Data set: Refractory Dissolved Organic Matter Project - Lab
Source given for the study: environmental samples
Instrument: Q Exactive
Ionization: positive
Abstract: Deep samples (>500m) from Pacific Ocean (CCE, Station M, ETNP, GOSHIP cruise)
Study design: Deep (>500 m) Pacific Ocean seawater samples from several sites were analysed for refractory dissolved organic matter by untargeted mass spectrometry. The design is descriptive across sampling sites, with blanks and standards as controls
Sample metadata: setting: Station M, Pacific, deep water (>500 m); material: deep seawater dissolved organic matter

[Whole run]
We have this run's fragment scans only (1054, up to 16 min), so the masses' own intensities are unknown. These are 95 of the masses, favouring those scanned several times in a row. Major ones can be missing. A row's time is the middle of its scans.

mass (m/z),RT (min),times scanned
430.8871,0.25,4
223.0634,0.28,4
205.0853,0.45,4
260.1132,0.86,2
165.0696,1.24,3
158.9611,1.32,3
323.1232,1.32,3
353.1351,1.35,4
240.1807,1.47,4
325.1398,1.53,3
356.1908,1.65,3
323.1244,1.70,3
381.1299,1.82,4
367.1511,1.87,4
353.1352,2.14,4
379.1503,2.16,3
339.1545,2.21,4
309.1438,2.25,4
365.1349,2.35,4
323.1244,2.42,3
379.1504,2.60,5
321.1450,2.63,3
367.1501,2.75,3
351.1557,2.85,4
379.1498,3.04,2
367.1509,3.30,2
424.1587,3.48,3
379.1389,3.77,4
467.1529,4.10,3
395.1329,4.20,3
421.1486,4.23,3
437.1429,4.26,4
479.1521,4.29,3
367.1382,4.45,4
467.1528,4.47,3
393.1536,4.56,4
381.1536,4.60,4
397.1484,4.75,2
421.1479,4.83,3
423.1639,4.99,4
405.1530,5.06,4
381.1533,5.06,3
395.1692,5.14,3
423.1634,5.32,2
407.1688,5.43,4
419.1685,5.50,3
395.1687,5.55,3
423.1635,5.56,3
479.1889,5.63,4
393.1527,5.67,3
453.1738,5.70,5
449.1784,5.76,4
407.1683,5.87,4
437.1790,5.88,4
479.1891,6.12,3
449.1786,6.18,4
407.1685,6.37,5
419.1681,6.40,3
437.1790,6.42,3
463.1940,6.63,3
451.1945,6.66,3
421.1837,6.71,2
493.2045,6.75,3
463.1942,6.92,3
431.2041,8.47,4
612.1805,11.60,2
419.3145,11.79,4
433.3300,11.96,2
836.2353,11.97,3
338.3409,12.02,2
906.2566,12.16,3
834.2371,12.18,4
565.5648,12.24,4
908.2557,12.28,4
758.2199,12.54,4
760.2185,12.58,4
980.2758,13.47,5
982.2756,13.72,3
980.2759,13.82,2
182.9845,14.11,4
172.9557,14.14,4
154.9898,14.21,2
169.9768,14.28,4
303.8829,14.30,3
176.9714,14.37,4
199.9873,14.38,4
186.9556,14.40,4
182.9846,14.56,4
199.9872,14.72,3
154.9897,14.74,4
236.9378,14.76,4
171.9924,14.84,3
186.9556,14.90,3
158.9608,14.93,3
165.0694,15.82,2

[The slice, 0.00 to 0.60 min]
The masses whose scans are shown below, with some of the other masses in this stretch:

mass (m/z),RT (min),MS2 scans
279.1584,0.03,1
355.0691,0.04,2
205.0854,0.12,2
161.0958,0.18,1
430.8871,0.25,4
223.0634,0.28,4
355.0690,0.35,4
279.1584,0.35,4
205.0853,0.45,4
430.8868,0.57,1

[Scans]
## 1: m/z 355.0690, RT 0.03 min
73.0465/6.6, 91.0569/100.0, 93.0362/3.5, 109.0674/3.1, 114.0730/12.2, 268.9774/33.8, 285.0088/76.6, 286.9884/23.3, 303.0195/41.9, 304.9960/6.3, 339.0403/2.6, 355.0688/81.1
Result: Reads as siloxane background ion. A better scan would help confirm this. (p = 0.93)

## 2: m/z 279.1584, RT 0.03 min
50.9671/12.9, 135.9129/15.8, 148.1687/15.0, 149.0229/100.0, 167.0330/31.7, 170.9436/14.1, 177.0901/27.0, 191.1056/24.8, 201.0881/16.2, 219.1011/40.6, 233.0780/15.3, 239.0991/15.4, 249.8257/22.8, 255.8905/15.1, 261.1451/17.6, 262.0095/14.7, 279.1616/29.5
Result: C16H23O4+; most likely C16H22O4 as [M+H]+. No structure assigned. (p = 0.82). Class: Benzene and substituted derivatives.
Ranked candidates for C16H22O4 [M+H]+: MEHP, CCCCC(CC)COC(=O)c1ccccc1C(=O)O, p=0.09 | Diisobutyl phthalate, CC(C)COC(=O)c1ccccc1C(=O)OCC(C)C, p=0.06 | 2-Methyl butyl propyl phthalate, CCCOC(=O)c1ccccc1C(=O)OCC(C)CC, p=0.03 | Dibutyl phthalate, CCCCOC(=O)c1ccccc1C(=O)OCCCC, p=0.03 | something else, p=0.79
Annotated peaks: m/z 149.0229 C8H5O3+ | m/z 167.0330 C8H7O4+ | m/z 177.0901 C11H13O2+ | m/z 191.1056 C12H15O2+ | m/z 219.1011 C13H15O3+

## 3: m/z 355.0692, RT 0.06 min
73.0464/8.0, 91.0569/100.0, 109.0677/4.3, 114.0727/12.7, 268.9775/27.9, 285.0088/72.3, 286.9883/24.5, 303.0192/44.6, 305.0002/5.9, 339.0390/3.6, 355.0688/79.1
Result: Reads as siloxane background ion. A better scan would help confirm this. (p = 0.93)

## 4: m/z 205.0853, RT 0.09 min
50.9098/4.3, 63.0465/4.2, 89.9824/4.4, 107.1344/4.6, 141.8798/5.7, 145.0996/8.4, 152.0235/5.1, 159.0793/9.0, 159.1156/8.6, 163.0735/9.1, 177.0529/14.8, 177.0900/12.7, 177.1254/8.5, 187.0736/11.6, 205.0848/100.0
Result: C12H13O3+; most likely C12H12O3 as [M+H]+. No structure assigned. (p = 0.76).
Annotated peaks: m/z 159.0793 C11H11O+ | m/z 177.0529 C10H9O3+ | m/z 177.0900 C11H13O2+ | m/z 187.0736 C12H11O2+ | m/z 205.0848 C12H13O3+ (precursor)

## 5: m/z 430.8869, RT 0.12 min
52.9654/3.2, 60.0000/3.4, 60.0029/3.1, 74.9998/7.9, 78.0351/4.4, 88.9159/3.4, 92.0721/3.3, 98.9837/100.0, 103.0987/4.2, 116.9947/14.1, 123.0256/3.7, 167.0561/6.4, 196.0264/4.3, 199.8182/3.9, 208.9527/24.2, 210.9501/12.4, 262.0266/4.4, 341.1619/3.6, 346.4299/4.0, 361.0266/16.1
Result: Reads as inorganic or metal-containing ion. (p = 0.80)

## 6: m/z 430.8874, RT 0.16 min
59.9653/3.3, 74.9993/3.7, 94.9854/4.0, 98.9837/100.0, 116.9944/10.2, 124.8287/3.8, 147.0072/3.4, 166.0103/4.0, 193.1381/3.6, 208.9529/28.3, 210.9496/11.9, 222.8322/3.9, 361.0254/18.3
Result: Reads as inorganic or metal-containing ion. (p = 0.80)

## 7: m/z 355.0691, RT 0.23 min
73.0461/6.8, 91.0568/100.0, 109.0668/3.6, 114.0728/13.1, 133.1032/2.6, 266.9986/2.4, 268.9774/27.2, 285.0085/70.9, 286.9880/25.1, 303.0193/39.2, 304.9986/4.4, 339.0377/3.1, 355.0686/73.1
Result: Reads as siloxane background ion. A better scan would help confirm this. (p = 0.93)

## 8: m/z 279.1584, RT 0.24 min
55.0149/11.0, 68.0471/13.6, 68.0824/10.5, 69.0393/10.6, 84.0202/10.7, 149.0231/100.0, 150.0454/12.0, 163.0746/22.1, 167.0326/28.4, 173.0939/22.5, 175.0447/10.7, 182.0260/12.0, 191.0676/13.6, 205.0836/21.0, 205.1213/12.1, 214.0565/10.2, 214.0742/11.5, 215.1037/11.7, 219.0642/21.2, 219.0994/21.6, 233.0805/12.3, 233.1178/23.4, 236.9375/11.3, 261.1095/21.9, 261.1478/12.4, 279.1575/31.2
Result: C16H23O4+; most likely C16H22O4 as [M+H]+. No structure assigned.

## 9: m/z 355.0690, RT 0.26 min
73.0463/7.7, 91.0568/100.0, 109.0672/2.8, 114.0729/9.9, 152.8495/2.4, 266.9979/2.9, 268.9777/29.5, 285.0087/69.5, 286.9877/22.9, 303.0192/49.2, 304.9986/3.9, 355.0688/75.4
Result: Reads as siloxane background ion. A better scan would help confirm this. (p = 0.93)

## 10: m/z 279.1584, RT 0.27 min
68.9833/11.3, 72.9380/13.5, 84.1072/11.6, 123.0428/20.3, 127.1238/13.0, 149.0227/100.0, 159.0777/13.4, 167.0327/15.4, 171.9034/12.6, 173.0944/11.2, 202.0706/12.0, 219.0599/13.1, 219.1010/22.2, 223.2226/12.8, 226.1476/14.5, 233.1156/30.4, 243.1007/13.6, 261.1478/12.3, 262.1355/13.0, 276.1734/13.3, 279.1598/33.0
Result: C16H23O4+; most likely C16H22O4 as [M+H]+. No structure assigned. (p = 0.87). Class: Benzene and substituted derivatives.
Ranked candidates for C16H22O4 [M+H]+: Diisobutyl phthalate, CC(C)COC(=O)c1ccccc1C(=O)OCC(C)C, p=0.16 | Octyl hydrogen phthalate, CCCCCCCCOC(=O)c1ccccc1C(=O)O, p=0.07 | 4-octoxycarbonylbenzoic acid, CCCCCCCCOC(=O)c1ccc(C(=O)O)cc1, p=0.06 | 2-Methyl butyl propyl phthalate, CCCOC(=O)c1ccccc1C(=O)OCC(C)CC, p=0.06 | Dibutyl phthalate, CCCCOC(=O)c1ccccc1C(=O)OCCCC, p=0.03 | something else, p=0.62
Annotated peaks: m/z 123.0428 C7H7O2+ | m/z 149.0227 C8H5O3+ | m/z 167.0327 C8H7O4+ | m/z 173.0944 C12H13O+ | m/z 219.1010 C13H15O3+ | m/z 233.1156 C14H17O3+ | m/z 261.1478 C16H21O3+ | m/z 279.1598 C16H23O4+ (precursor)

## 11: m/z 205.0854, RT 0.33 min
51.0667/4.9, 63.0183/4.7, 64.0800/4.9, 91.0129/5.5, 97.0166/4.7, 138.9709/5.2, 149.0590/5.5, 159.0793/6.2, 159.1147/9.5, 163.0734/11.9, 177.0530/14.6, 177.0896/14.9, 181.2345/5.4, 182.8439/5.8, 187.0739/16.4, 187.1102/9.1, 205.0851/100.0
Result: Ion formula C12H13O3+; adduct and structure open.

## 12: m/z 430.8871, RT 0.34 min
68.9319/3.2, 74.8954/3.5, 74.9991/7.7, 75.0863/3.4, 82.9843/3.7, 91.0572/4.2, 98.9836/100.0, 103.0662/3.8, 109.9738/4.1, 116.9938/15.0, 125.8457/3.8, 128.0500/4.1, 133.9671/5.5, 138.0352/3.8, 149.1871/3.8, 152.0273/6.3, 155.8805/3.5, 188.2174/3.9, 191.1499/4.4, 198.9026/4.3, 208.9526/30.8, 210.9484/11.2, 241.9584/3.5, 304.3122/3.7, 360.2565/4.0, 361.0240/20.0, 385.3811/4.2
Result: Reads as inorganic or metal-containing ion. (p = 0.80)

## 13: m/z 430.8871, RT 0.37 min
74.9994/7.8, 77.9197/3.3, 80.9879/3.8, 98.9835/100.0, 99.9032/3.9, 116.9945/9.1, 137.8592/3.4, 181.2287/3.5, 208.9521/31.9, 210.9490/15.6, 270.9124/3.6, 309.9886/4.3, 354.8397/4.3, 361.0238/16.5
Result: Reads as inorganic or metal-containing ion. (p = 0.80)

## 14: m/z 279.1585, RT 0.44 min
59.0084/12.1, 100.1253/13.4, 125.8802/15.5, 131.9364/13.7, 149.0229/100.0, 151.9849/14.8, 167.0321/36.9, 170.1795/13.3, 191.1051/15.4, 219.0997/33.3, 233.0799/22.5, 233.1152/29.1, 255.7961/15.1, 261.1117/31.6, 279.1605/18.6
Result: C16H23O4+; most likely C16H22O4 as [M+H]+. No structure assigned.

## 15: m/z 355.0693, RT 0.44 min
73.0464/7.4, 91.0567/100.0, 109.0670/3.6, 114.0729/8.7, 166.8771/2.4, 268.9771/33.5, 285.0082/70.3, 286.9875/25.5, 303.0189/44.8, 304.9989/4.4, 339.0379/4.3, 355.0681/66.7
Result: Reads as siloxane background ion. A better scan would help confirm this. (p = 0.93)

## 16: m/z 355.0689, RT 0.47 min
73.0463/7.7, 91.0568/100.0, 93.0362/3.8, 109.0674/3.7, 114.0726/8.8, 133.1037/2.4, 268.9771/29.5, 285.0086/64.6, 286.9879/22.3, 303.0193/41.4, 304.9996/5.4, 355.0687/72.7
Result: Reads as siloxane background ion. A better scan would help confirm this. (p = 0.93)

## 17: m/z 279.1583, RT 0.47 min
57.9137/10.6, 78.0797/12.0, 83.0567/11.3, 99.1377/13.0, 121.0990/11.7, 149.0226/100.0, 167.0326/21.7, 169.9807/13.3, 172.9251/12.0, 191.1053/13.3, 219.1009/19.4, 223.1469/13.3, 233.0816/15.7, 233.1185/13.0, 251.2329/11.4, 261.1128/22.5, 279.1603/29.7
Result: C16H23O4+; most likely C16H22O4 as [M+H]+. No structure assigned.

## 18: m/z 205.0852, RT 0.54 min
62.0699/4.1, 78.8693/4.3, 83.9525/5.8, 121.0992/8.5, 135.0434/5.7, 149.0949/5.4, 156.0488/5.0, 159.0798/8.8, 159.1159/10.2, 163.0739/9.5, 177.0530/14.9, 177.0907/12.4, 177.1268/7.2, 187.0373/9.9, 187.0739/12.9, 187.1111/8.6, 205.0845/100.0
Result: Ion formula C12H13O3+; adduct and structure open. A better scan would help confirm this. (p = 0.98).
Annotated peaks: m/z 135.0434 C8H7O2+ | m/z 149.0949 C10H13O+ | m/z 159.0798 C11H11O+ | m/z 163.0739 C10H11O2+ | m/z 177.0530 C10H9O3+ | m/z 177.0907 C11H13O2+ | m/z 187.0739 C12H11O2+ | m/z 205.0845 C12H13O3+ (precursor)

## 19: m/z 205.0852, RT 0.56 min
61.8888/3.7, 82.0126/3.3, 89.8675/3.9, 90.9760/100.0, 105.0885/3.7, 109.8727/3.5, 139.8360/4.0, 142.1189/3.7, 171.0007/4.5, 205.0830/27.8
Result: Ion formula C12H13O3+; adduct and structure open. A better scan would help confirm this. Some main peaks are unassigned, so the spectrum may be mixed.

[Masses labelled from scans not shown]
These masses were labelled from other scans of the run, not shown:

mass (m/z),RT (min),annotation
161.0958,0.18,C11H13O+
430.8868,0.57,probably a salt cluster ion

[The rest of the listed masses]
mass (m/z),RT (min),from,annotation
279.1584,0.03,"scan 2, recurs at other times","probably C16H22O4 [M+H]+ (perhaps background, or a peak's tail)"
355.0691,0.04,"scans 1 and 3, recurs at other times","probably a siloxane background ion (perhaps background, or a peak's tail)"
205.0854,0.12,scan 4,probably C12H12O3 [M+H]+
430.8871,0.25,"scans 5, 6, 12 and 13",probably an inorganic or metal-containing ion
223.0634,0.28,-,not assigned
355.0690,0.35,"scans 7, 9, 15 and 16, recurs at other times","probably a siloxane background ion (perhaps background, or a peak's tail)"
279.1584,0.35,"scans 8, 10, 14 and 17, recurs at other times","probably C16H22O4 [M+H]+ (perhaps background, or a peak's tail)"
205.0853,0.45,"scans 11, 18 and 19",probably C12H13O3+